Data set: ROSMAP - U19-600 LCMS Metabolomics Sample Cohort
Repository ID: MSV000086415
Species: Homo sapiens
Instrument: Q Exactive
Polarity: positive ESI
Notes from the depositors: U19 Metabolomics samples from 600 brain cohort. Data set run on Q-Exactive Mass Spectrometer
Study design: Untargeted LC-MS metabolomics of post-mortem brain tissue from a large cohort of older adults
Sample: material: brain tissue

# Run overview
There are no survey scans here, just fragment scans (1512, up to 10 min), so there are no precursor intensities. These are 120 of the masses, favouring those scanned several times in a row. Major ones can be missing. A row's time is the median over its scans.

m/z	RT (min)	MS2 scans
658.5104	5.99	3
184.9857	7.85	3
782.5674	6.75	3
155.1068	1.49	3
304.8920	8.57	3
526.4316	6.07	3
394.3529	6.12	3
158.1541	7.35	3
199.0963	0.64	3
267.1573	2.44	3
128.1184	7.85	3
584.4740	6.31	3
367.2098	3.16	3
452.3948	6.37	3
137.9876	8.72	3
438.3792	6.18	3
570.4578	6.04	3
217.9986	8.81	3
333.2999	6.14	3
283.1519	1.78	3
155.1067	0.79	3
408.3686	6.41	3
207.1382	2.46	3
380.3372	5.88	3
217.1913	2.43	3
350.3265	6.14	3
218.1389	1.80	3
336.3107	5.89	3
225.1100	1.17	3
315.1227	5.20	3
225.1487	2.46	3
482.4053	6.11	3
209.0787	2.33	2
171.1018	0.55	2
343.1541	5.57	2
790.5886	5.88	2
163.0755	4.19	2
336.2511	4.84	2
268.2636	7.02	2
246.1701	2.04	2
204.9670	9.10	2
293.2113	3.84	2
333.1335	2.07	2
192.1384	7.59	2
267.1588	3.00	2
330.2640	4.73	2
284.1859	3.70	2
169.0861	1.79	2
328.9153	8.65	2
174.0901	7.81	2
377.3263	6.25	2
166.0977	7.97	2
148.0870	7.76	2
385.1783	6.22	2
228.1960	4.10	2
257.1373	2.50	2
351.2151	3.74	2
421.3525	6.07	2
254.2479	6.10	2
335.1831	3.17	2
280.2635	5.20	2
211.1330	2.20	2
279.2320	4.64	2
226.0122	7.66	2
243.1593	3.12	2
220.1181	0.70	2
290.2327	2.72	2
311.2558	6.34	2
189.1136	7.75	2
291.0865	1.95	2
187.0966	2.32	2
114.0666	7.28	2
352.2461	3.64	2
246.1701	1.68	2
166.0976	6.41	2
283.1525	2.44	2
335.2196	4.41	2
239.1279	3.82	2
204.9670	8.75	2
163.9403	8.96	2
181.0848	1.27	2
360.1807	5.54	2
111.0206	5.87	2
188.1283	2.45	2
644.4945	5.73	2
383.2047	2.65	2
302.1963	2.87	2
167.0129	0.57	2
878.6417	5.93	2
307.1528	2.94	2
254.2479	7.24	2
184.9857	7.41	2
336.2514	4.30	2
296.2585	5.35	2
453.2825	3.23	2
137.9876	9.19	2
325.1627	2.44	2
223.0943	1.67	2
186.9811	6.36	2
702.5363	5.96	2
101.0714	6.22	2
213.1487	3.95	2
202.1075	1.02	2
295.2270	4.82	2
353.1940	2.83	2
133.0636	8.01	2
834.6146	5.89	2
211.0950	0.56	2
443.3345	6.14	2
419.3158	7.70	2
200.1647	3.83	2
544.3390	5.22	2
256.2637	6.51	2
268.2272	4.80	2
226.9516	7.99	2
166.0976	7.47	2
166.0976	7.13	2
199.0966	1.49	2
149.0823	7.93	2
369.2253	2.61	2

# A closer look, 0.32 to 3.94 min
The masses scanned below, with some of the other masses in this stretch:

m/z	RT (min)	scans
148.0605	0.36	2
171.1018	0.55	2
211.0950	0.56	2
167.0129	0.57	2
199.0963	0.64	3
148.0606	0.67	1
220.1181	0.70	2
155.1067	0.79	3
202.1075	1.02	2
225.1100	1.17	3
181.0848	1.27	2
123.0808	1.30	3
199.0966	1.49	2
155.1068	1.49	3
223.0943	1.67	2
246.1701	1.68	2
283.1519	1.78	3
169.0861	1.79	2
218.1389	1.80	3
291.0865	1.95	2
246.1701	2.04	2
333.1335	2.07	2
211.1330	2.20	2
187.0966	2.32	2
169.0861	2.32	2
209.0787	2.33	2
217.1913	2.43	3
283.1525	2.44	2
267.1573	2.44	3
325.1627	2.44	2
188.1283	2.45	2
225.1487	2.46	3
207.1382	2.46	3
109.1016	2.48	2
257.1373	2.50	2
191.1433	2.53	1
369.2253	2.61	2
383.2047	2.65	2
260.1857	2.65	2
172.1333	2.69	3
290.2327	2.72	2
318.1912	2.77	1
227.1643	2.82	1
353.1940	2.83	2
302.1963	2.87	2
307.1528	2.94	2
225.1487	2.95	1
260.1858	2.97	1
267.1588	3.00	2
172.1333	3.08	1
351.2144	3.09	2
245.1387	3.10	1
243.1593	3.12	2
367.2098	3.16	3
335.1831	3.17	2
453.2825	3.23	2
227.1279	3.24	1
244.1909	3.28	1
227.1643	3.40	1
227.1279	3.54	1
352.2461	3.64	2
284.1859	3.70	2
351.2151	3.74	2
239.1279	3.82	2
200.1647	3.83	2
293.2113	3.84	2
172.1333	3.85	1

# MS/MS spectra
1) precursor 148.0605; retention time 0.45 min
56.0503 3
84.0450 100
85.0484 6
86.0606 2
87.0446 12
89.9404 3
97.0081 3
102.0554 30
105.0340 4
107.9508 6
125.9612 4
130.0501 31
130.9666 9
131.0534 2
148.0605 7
[M+H]+ of glutamic acid (C5H9NO4); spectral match. NC(CCC(=O)O)C(=O)O.
Peak assignments:
  148.0605 = C5H10NO4+ precursor
  130.0501 = C5H8NO3+
  102.0554 = C4H8NO2+
  84.0450 = C4H6NO+
  56.0503 = C3H6N+

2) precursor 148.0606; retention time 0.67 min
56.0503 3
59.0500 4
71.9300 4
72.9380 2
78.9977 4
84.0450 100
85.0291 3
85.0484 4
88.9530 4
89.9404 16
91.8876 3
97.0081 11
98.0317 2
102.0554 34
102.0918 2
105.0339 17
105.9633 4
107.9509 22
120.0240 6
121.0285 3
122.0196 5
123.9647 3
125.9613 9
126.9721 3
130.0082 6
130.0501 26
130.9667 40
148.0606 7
Composition C5H10NO4+; not identified further. Likely class: Carboxylic acids and derivatives. Possibly formed in the source.
Peak assignments:
  148.0606 = C5H10NO4+ precursor
  130.0501 = C5H8NO3+
  102.0554 = C4H8NO2+
  84.0450 = C4H6NO+
  59.0500 = C3H7O+

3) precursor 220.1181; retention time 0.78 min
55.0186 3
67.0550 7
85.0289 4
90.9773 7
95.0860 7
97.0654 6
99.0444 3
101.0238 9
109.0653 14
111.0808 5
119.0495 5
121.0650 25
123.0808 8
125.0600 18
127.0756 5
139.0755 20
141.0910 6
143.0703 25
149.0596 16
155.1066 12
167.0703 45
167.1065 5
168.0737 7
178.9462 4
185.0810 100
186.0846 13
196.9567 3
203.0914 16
Likely formula C9H14O5 ([M+NH4]+, ion C9H18NO5+).
Peak assignments:
  203.0914 = C9H15O5+
  185.0810 = C9H13O4+
  167.0703 = C9H11O3+
  149.0596 = C9H9O2+
  143.0703 = C7H11O3+
  141.0910 = C8H13O2+
  139.0755 = C8H11O2+
  127.0756 = C7H11O2+
  125.0600 = C7H9O2+
  123.0808 = C8H11O+
  121.0650 = C8H9O+
  119.0495 = C8H7O+
  111.0808 = C7H11O+
  109.0653 = C7H9O+
  101.0238 = C4H5O3+
  97.0654 = C6H9O+
  95.0860 = C7H11+
  85.0289 = C4H5O2+
  67.0550 = C5H7+
Structure candidates for C9H14O5 [M+NH4]+, most likely first:
  3-hydroxy-4-(6-oxooxan-2-yl)butanoic acid, O=C(O)CC(O)CC1CCCC(=O)O1 4%
  4-oxononanedioic acid, O=C(O)CCCCC(=O)CCC(=O)O 4%
  O=C(O)CCC1CCC(CC(=O)O)O1 (in silico) 3%
  not listed 89%

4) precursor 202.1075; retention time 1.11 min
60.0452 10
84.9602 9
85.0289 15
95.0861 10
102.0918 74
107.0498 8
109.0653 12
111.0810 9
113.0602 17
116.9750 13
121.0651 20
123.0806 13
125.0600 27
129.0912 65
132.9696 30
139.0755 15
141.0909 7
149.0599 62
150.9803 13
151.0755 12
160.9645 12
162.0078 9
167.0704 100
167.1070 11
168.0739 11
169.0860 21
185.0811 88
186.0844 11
Composition C9H16NO4+; not identified further.
Peak assignments:
  185.0811 = C9H13O4+
  167.0704 = C9H11O3+
  149.0599 = C9H9O2+
  141.0909 = C8H13O2+
  139.0755 = C8H11O2+
  129.0912 = C7H13O2+
  125.0600 = C7H9O2+
  123.0806 = C8H11O+
  121.0651 = C8H9O+
  113.0602 = C6H9O2+
  111.0810 = C7H11O+
  109.0653 = C7H9O+
  107.0498 = C7H7O+
  95.0861 = C7H11+
  85.0289 = C4H5O2+

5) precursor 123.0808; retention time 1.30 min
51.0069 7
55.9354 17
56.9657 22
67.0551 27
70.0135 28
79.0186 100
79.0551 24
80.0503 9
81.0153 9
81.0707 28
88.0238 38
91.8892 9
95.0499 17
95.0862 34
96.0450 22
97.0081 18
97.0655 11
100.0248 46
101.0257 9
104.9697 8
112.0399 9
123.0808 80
Likely formula C8H10O ([M+H]+, ion C8H11O+).
Peak assignments:
  123.0808 = C8H11O+ precursor
  97.0655 = C6H9O+
  95.0862 = C7H11+
  95.0499 = C6H7O+
  81.0707 = C6H9+
  79.0551 = C6H7+
  79.0186 = C5H3O+
  67.0551 = C5H7+

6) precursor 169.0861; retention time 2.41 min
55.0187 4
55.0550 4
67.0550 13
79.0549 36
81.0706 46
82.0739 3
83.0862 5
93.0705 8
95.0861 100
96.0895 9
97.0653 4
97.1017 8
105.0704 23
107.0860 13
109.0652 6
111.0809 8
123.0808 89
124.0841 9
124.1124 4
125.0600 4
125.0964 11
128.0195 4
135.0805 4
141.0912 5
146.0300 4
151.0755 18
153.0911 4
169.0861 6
Composition C9H13O3+; not identified further.
Peak assignments:
  169.0861 = C9H13O3+ precursor
  151.0755 = C9H11O2+
  141.0912 = C8H13O2+
  125.0964 = C8H13O+
  125.0600 = C7H9O2+
  123.0808 = C8H11O+
  111.0809 = C7H11O+
  109.0652 = C7H9O+
  107.0860 = C8H11+
  105.0704 = C8H9+
  97.1017 = C7H13+
  95.0861 = C7H11+
  93.0705 = C7H9+
  83.0862 = C6H11+
  81.0706 = C6H9+
  79.0549 = C6H7+
  67.0550 = C5H7+
  55.0550 = C4H7+

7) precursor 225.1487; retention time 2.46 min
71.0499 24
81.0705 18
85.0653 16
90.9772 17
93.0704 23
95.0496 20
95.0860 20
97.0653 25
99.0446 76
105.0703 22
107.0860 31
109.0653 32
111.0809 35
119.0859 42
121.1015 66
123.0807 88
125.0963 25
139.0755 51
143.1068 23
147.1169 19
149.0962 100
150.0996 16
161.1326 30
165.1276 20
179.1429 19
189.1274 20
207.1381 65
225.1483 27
Composition C13H21O3+; not identified further.
Peak assignments:
  225.1483 = C13H21O3+ precursor
  207.1381 = C13H19O2+
  189.1274 = C13H17O+
  179.1429 = C12H19O+
  165.1276 = C11H17O+
  161.1326 = C12H17+
  149.0962 = C10H13O+
  147.1169 = C11H15+
  143.1068 = C8H15O2+
  139.0755 = C8H11O2+
  125.0963 = C8H13O+
  123.0807 = C8H11O+
  121.1015 = C9H13+
  119.0859 = C9H11+
  111.0809 = C7H11O+
  109.0653 = C7H9O+
  107.0860 = C8H11+
  105.0703 = C8H9+
  99.0446 = C5H7O2+
  97.0653 = C6H9O+
  95.0860 = C7H11+
  95.0496 = C6H7O+
  93.0704 = C7H9+
  85.0653 = C5H9O+
  81.0705 = C6H9+
  71.0499 = C4H7O+

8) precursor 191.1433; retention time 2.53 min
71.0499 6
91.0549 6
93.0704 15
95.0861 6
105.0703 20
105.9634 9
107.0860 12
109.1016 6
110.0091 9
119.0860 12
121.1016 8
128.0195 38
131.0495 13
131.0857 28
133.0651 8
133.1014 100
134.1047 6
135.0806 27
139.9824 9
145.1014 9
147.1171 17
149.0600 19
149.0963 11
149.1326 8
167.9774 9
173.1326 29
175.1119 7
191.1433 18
Composition C13H19O+; not identified further.
Peak assignments:
  191.1433 = C13H19O+ precursor
  175.1119 = C12H15O+
  173.1326 = C13H17+
  149.1326 = C11H17+
  149.0963 = C10H13O+
  147.1171 = C11H15+
  145.1014 = C11H13+
  135.0806 = C9H11O+
  133.1014 = C10H13+
  133.0651 = C9H9O+
  131.0857 = C10H11+
  121.1016 = C9H13+
  119.0860 = C9H11+
  109.1016 = C8H13+
  107.0860 = C8H11+
  105.0703 = C8H9+
  95.0861 = C7H11+
  93.0704 = C7H9+
  91.0549 = C7H7+
  71.0499 = C4H7O+

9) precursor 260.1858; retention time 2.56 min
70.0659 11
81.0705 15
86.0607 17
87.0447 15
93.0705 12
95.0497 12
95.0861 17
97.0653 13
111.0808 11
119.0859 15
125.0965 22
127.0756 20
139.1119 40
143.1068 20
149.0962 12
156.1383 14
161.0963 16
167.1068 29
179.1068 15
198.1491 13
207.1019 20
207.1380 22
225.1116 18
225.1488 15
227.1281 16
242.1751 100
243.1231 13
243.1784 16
Composition C13H26NO4+; not identified further.
Peak assignments:
  242.1751 = C13H24NO3+
  225.1488 = C13H21O3+
  207.1380 = C13H19O2+
  198.1491 = C11H20NO2+
  179.1068 = C11H15O2+
  167.1068 = C10H15O2+
  161.0963 = C11H13O+
  156.1383 = C9H18NO+
  149.0962 = C10H13O+
  143.1068 = C8H15O2+
  139.1119 = C9H15O+
  127.0756 = C7H11O2+
  125.0965 = C8H13O+
  119.0859 = C9H11+
  111.0808 = C7H11O+
  97.0653 = C6H9O+
  95.0861 = C7H11+
  95.0497 = C6H7O+
  93.0705 = C7H9+
  87.0447 = C4H7O2+
  81.0705 = C6H9+

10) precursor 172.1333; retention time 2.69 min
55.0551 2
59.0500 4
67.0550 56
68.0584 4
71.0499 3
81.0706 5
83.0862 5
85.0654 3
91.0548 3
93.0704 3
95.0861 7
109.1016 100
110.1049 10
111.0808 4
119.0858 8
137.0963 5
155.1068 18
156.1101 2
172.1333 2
Likely formula C9H14O2 ([M+NH4]+, ion C9H18NO2+).
Peak assignments:
  172.1333 = C9H18NO2+ precursor
  155.1068 = C9H15O2+
  137.0963 = C9H13O+
  119.0858 = C9H11+
  111.0808 = C7H11O+
  109.1016 = C8H13+
  95.0861 = C7H11+
  83.0862 = C6H11+
  81.0706 = C6H9+
  67.0550 = C5H7+
  59.0500 = C3H7O+

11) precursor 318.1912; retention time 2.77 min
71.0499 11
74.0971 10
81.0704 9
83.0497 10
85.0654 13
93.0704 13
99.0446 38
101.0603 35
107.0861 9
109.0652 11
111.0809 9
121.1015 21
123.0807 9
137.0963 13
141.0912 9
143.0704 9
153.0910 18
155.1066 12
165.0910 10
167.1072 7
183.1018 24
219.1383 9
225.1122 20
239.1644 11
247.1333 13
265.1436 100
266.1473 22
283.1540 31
Likely formula C15H24O6 ([M+NH4]+, ion C15H28NO6+).
Peak assignments:
  283.1540 = C15H23O5+
  265.1436 = C15H21O4+
  247.1333 = C15H19O3+
  239.1644 = C14H23O3+
  225.1122 = C12H17O4+
  219.1383 = C14H19O2+
  183.1018 = C10H15O3+
  167.1072 = C10H15O2+
  165.0910 = C10H13O2+
  155.1066 = C9H15O2+
  153.0910 = C9H13O2+
  143.0704 = C7H11O3+
  141.0912 = C8H13O2+
  137.0963 = C9H13O+
  123.0807 = C8H11O+
  121.1015 = C9H13+
  111.0809 = C7H11O+
  109.0652 = C7H9O+
  107.0861 = C8H11+
  101.0603 = C5H9O2+
  99.0446 = C5H7O2+
  93.0704 = C7H9+
  85.0654 = C5H9O+
  83.0497 = C5H7O+
  81.0704 = C6H9+
  71.0499 = C4H7O+

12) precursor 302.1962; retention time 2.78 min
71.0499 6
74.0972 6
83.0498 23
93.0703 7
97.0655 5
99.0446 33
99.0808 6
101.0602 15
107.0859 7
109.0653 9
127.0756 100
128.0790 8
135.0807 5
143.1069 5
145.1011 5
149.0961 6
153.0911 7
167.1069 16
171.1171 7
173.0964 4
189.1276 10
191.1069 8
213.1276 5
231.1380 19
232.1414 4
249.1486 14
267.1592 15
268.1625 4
Likely formula C15H24O5 ([M+NH4]+, ion C15H28NO5+).
Peak assignments:
  267.1592 = C15H23O4+
  249.1486 = C15H21O3+
  231.1380 = C15H19O2+
  213.1276 = C15H17O+
  191.1069 = C12H15O2+
  189.1276 = C13H17O+
  173.0964 = C12H13O+
  171.1171 = C13H15+
  167.1069 = C10H15O2+
  153.0911 = C9H13O2+
  149.0961 = C10H13O+
  145.1011 = C11H13+
  143.1069 = C8H15O2+
  135.0807 = C9H11O+
  127.0756 = C7H11O2+
  109.0653 = C7H9O+
  107.0859 = C8H11+
  101.0602 = C5H9O2+
  99.0808 = C6H11O+
  99.0446 = C5H7O2+
  97.0655 = C6H9O+
  93.0703 = C7H9+
  83.0498 = C5H7O+
  71.0499 = C4H7O+
Structure candidates for C15H24O5 [M+NH4]+, most likely first:
  14-hydroxypentadecane-2,5,8,11-tetrone, CC(=O)CCC(=O)CCC(=O)CCC(=O)CCC(C)O 15%
  not listed 85%

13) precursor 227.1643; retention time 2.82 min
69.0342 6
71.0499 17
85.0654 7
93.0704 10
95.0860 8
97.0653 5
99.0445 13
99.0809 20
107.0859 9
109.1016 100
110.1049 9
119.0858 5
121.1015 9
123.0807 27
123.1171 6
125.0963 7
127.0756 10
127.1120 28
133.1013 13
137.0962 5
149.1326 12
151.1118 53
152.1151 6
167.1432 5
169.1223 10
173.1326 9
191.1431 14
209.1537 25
Composition C13H23O3+; not identified further.
Peak assignments:
  209.1537 = C13H21O2+
  191.1431 = C13H19O+
  173.1326 = C13H17+
  169.1223 = C10H17O2+
  167.1432 = C11H19O+
  151.1118 = C10H15O+
  149.1326 = C11H17+
  137.0962 = C9H13O+
  133.1013 = C10H13+
  127.1120 = C8H15O+
  127.0756 = C7H11O2+
  125.0963 = C8H13O+
  123.1171 = C9H15+
  123.0807 = C8H11O+
  121.1015 = C9H13+
  119.0858 = C9H11+
  109.1016 = C8H13+
  107.0859 = C8H11+
  99.0809 = C6H11O+
  99.0445 = C5H7O2+
  97.0653 = C6H9O+
  95.0860 = C7H11+
  93.0704 = C7H9+
  85.0654 = C5H9O+
  71.0499 = C4H7O+
  69.0342 = C4H5O+

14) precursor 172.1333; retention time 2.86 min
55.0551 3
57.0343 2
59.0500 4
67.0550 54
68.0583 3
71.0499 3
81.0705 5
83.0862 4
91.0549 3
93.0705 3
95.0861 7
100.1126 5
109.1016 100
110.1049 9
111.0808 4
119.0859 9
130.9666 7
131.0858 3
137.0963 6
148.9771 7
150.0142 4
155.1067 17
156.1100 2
Likely formula C9H14O2 ([M+NH4]+, ion C9H18NO2+).
Peak assignments:
  155.1067 = C9H15O2+
  137.0963 = C9H13O+
  119.0859 = C9H11+
  111.0808 = C7H11O+
  109.1016 = C8H13+
  95.0861 = C7H11+
  83.0862 = C6H11+
  81.0705 = C6H9+
  67.0550 = C5H7+
  59.0500 = C3H7O+

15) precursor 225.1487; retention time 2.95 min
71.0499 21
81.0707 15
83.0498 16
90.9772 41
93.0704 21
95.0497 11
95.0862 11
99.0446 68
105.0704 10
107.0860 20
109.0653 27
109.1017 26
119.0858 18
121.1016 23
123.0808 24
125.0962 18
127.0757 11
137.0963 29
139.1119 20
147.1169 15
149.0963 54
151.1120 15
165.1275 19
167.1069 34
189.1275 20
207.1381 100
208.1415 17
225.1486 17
Composition C13H21O3+; not identified further.
Peak assignments:
  225.1486 = C13H21O3+ precursor
  207.1381 = C13H19O2+
  189.1275 = C13H17O+
  167.1069 = C10H15O2+
  165.1275 = C11H17O+
  151.1120 = C10H15O+
  149.0963 = C10H13O+
  147.1169 = C11H15+
  139.1119 = C9H15O+
  137.0963 = C9H13O+
  127.0757 = C7H11O2+
  125.0962 = C8H13O+
  123.0808 = C8H11O+
  121.1016 = C9H13+
  119.0858 = C9H11+
  109.1017 = C8H13+
  109.0653 = C7H9O+
  107.0860 = C8H11+
  105.0704 = C8H9+
  99.0446 = C5H7O2+
  95.0862 = C7H11+
  95.0497 = C6H7O+
  93.0704 = C7H9+
  83.0498 = C5H7O+
  81.0707 = C6H9+
  71.0499 = C4H7O+

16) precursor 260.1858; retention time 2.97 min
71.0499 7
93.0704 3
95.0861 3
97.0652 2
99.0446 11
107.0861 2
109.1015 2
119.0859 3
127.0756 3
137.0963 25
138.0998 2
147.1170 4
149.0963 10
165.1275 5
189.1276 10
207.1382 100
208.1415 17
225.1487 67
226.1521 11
Likely formula C13H22O4 ([M+NH4]+, ion C13H26NO4+).
Peak assignments:
  225.1487 = C13H21O3+
  207.1382 = C13H19O2+
  189.1276 = C13H17O+
  165.1275 = C11H17O+
  149.0963 = C10H13O+
  147.1170 = C11H15+
  137.0963 = C9H13O+
  99.0446 = C5H7O2+
  71.0499 = C4H7O+

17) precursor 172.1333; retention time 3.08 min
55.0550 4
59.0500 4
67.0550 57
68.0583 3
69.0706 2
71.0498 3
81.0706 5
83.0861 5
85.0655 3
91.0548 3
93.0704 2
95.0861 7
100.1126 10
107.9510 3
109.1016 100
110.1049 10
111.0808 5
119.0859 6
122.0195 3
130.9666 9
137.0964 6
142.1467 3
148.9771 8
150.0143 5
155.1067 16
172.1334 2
Likely formula C9H14O2 ([M+NH4]+, ion C9H18NO2+).
Peak assignments:
  172.1334 = C9H18NO2+ precursor
  155.1067 = C9H15O2+
  137.0964 = C9H13O+
  119.0859 = C9H11+
  111.0808 = C7H11O+
  109.1016 = C8H13+
  95.0861 = C7H11+
  83.0861 = C6H11+
  81.0706 = C6H9+
  67.0550 = C5H7+

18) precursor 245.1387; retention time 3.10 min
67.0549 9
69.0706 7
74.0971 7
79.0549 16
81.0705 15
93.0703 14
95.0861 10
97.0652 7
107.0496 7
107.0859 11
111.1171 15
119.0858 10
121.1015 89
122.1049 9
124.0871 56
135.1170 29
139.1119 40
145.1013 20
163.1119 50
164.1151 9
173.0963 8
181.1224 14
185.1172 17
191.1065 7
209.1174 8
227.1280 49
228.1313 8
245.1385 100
Likely formula C12H20O5 ([M+H]+, ion C12H21O5+).
Peak assignments:
  245.1385 = C12H21O5+ precursor
  227.1280 = C12H19O4+
  209.1174 = C12H17O3+
  191.1065 = C12H15O2+
  185.1172 = C10H17O3+
  181.1224 = C11H17O2+
  173.0963 = C12H13O+
  163.1119 = C11H15O+
  145.1013 = C11H13+
  139.1119 = C9H15O+
  135.1170 = C10H15+
  121.1015 = C9H13+
  119.0858 = C9H11+
  111.1171 = C8H15+
  107.0859 = C8H11+
  107.0496 = C7H7O+
  97.0652 = C6H9O+
  95.0861 = C7H11+
  93.0703 = C7H9+
  81.0705 = C6H9+
  79.0549 = C6H7+
  69.0706 = C5H9+
  67.0549 = C5H7+
Structure candidates for C12H20O5 [M+H]+, most likely first:
  Pandangolide 1a, CC1CCCCCC(O)C(=O)C(O)CC(=O)O1 9%
  6-[5-(carboxymethyl)oxolan-2-yl]hexanoic acid, O=C(O)CCCCCC1CCC(CC(=O)O)O1 5%
  O=C(O)CCCCCCCC1OC(=O)CC1O 3%
  not listed 83%

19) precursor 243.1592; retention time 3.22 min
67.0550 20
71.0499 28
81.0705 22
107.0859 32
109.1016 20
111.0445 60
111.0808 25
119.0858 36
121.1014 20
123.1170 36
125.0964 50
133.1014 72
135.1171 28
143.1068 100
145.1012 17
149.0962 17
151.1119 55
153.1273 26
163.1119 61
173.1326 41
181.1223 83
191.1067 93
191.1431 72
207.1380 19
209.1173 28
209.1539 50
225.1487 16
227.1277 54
Composition C13H23O4+; not identified further.
Peak assignments:
  227.1277 = C12H19O4+
  225.1487 = C13H21O3+
  209.1173 = C12H17O3+
  207.1380 = C13H19O2+
  191.1067 = C12H15O2+
  181.1223 = C11H17O2+
  163.1119 = C11H15O+
  153.1273 = C10H17O+
  151.1119 = C10H15O+
  149.0962 = C10H13O+
  145.1012 = C11H13+
  143.1068 = C8H15O2+
  135.1171 = C10H15+
  133.1014 = C10H13+
  125.0964 = C8H13O+
  123.1170 = C9H15+
  121.1014 = C9H13+
  119.0858 = C9H11+
  111.0808 = C7H11O+
  111.0445 = C6H7O2+
  109.1016 = C8H13+
  107.0859 = C8H11+
  81.0705 = C6H9+
  71.0499 = C4H7O+
  67.0550 = C5H7+

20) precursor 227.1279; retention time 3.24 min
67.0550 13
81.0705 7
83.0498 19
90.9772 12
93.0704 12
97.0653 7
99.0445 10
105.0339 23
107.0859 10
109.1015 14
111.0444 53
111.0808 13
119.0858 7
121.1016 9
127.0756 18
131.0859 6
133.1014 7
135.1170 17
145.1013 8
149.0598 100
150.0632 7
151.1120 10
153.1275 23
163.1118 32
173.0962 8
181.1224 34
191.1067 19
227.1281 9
Composition C12H19O4+; not identified further.
Peak assignments:
  227.1281 = C12H19O4+ precursor
  191.1067 = C12H15O2+
  181.1224 = C11H17O2+
  173.0962 = C12H13O+
  163.1118 = C11H15O+
  153.1275 = C10H17O+
  151.1120 = C10H15O+
  149.0598 = C9H9O2+
  145.1013 = C11H13+
  135.1170 = C10H15+
  133.1014 = C10H13+
  131.0859 = C10H11+
  127.0756 = C7H11O2+
  121.1016 = C9H13+
  119.0858 = C9H11+
  111.0808 = C7H11O+
  111.0444 = C6H7O2+
  109.1015 = C8H13+
  107.0859 = C8H11+
  105.0339 = C7H5O+
  99.0445 = C5H7O2+
  97.0653 = C6H9O+
  93.0704 = C7H9+
  83.0498 = C5H7O+
  81.0705 = C6H9+
  67.0550 = C5H7+

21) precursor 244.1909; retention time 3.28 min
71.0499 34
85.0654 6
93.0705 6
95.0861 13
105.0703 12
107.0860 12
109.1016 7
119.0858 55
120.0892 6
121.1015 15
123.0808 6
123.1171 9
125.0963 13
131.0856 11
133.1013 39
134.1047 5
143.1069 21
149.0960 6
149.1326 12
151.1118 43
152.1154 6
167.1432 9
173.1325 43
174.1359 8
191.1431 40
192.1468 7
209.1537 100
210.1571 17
Likely formula C13H22O3 ([M+NH4]+, ion C13H26NO3+).
Peak assignments:
  209.1537 = C13H21O2+
  191.1431 = C13H19O+
  173.1325 = C13H17+
  167.1432 = C11H19O+
  151.1118 = C10H15O+
  149.1326 = C11H17+
  149.0960 = C10H13O+
  143.1069 = C8H15O2+
  133.1013 = C10H13+
  131.0856 = C10H11+
  125.0963 = C8H13O+
  123.1171 = C9H15+
  123.0808 = C8H11O+
  121.1015 = C9H13+
  119.0858 = C9H11+
  109.1016 = C8H13+
  107.0860 = C8H11+
  105.0703 = C8H9+
  95.0861 = C7H11+
  93.0705 = C7H9+
  85.0654 = C5H9O+
  71.0499 = C4H7O+

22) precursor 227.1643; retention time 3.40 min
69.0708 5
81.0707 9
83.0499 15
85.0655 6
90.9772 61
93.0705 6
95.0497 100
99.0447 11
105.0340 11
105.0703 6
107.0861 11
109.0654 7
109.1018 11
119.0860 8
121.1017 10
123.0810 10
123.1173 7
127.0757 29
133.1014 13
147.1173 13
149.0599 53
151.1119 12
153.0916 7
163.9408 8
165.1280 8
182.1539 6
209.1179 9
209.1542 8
Likely formula C13H22O3 ([M+H]+, ion C13H23O3+).
Peak assignments:
  209.1542 = C13H21O2+
  165.1280 = C11H17O+
  153.0916 = C9H13O2+
  151.1119 = C10H15O+
  147.1173 = C11H15+
  133.1014 = C10H13+
  127.0757 = C7H11O2+
  123.1173 = C9H15+
  123.0810 = C8H11O+
  121.1017 = C9H13+
  119.0860 = C9H11+
  109.1018 = C8H13+
  109.0654 = C7H9O+
  107.0861 = C8H11+
  105.0703 = C8H9+
  105.0340 = C7H5O+
  99.0447 = C5H7O2+
  95.0497 = C6H7O+
  93.0705 = C7H9+
  85.0655 = C5H9O+
  83.0499 = C5H7O+
  81.0707 = C6H9+
  69.0708 = C5H9+

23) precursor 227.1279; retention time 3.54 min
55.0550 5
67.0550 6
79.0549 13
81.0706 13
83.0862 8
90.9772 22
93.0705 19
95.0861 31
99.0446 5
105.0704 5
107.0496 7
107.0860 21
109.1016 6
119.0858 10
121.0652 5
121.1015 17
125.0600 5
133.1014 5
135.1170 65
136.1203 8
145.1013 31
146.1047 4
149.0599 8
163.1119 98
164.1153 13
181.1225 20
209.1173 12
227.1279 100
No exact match. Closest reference: Dodecanedioic acid, O=C(O)CCCCCCCCCCC(=O)O ([M+H]+ 231.1591), shifted by -4.0313 (-H4). Likely C12H18O4, observed as [M+H]+. The scaffold is a hypothesis.
Peak assignments:
  227.1279 = C12H19O4+ precursor
  209.1173 = C12H17O3+
  181.1225 = C11H17O2+
  163.1119 = C11H15O+
  145.1013 = C11H13+
  135.1170 = C10H15+
  133.1014 = C10H13+
  125.0600 = C7H9O2+
  121.1015 = C9H13+
  121.0652 = C8H9O+
  119.0858 = C9H11+
  109.1016 = C8H13+
  107.0860 = C8H11+
  107.0496 = C7H7O+
  105.0704 = C8H9+
  95.0861 = C7H11+
  93.0705 = C7H9+
  83.0862 = C6H11+
  81.0706 = C6H9+
  79.0549 = C6H7+
  67.0550 = C5H7+
  55.0550 = C4H7+

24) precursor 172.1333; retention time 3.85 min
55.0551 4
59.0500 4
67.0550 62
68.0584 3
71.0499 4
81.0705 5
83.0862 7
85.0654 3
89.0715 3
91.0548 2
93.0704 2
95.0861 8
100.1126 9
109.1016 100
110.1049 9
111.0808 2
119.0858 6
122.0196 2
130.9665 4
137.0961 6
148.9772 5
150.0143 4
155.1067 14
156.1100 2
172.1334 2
Likely formula C9H14O2 ([M+NH4]+, ion C9H18NO2+).
Peak assignments:
  172.1334 = C9H18NO2+ precursor
  155.1067 = C9H15O2+
  137.0961 = C9H13O+
  119.0858 = C9H11+
  109.1016 = C8H13+
  95.0861 = C7H11+
  83.0862 = C6H11+
  81.0705 = C6H9+
  67.0550 = C5H7+

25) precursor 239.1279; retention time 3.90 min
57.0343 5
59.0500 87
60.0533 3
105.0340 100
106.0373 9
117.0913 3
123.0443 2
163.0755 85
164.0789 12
Likely formula C13H18O4 ([M+H]+, ion C13H19O4+). Likely class: Benzene and substituted derivatives.
Peak assignments:
  163.0755 = C10H11O2+
  105.0340 = C7H5O+
  59.0500 = C3H7O+
  57.0343 = C3H5O+
Structure candidates for C13H18O4 [M+H]+, most likely first:
  1-(1-hydroxypropan-2-yloxy)propan-2-yl benzoate, CC(CO)OCC(C)OC(=O)c1ccccc1 5%
  3-(3-hydroxypropoxy)propyl benzoate, O=C(OCCCOCCCO)c1ccccc1 4%
  1-(2-hydroxypropoxy)propan-2-yl benzoate, CC(O)COCC(C)OC(=O)c1ccccc1 3%
  not listed 88%

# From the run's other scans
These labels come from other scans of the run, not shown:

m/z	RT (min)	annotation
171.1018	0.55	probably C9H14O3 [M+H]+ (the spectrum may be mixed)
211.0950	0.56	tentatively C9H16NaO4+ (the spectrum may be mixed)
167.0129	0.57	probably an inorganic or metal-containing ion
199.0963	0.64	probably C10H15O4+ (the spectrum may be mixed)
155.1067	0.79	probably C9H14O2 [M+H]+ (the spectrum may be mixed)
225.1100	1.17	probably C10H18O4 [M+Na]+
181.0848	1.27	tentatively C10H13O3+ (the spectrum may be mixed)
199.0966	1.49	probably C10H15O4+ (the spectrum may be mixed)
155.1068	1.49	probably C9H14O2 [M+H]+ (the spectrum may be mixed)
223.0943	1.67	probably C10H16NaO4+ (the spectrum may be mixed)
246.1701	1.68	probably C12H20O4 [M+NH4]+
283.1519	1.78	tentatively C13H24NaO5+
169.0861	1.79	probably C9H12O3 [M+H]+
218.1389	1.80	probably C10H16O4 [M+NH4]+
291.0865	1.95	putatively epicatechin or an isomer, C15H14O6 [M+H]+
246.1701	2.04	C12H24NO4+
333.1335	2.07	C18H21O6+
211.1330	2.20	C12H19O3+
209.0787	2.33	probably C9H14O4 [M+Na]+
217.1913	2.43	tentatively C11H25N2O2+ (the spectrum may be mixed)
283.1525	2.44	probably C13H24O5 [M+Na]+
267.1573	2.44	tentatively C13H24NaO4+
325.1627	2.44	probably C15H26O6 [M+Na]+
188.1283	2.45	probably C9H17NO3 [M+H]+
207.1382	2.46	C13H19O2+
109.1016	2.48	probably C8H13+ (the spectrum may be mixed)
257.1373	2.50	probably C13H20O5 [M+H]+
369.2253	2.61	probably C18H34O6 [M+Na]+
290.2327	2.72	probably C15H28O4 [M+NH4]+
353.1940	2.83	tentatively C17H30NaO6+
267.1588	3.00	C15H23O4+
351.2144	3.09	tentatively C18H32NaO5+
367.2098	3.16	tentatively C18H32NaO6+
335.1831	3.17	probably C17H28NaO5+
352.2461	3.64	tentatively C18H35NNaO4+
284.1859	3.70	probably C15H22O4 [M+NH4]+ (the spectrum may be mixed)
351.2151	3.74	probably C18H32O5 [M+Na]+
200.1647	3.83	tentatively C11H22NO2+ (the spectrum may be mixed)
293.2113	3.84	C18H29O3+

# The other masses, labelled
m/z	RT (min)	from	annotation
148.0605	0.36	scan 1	putatively glutamic acid, C5H9NO4 [M+H]+
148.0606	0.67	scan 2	C5H10NO4+
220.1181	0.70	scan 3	probably C9H14O5 [M+NH4]+
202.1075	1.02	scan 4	C9H16NO4+
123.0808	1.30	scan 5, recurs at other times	probably C8H10O [M+H]+ (perhaps background, or a peak's tail)
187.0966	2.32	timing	probably [M+H]+ of the molecule that gives 209.0787 (C9H14O4)
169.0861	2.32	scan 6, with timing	probably [M+H-H2O]+ of the molecule that gives 209.0787 (C9H14O4)
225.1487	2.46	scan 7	C13H21O3+
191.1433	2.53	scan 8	C13H19O+
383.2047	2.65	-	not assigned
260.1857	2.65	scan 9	C13H26NO4+
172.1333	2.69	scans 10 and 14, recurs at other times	probably C9H14O2 [M+NH4]+ (perhaps background, or a peak's tail)
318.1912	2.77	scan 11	probably C15H24O6 [M+NH4]+
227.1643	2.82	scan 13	C13H23O3+
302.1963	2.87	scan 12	probably C15H24O5 [M+NH4]+
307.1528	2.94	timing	probably [M+Na]+ of the molecule that gives 302.1963 (C15H24O5)
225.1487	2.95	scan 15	C13H21O3+
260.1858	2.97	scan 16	probably C13H22O4 [M+NH4]+
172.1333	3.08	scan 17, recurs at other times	probably C9H14O2 [M+NH4]+ (perhaps background, or a peak's tail)
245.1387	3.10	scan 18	probably C12H20O5 [M+H]+
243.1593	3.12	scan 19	C13H23O4+
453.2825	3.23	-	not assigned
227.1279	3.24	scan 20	C12H19O4+
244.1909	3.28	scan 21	probably C13H22O3 [M+NH4]+
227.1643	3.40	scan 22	probably C13H22O3 [M+H]+
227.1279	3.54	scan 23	probably C12H18O4 [M+H]+
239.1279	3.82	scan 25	probably C13H18O4 [M+H]+
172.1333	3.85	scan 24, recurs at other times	probably C9H14O2 [M+NH4]+ (perhaps background, or a peak's tail)

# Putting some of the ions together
- At 2.33 min, 3 masses probably come from one molecule, C9H14O4: 209.0787 [M+Na]+, 187.0966 [M+H]+ and 169.0861 [M+H-H2O]+.
- At 2.87 min, 2 masses probably come from one molecule, C15H24O5: 302.1963 [M+NH4]+ and 307.1528 [M+Na]+.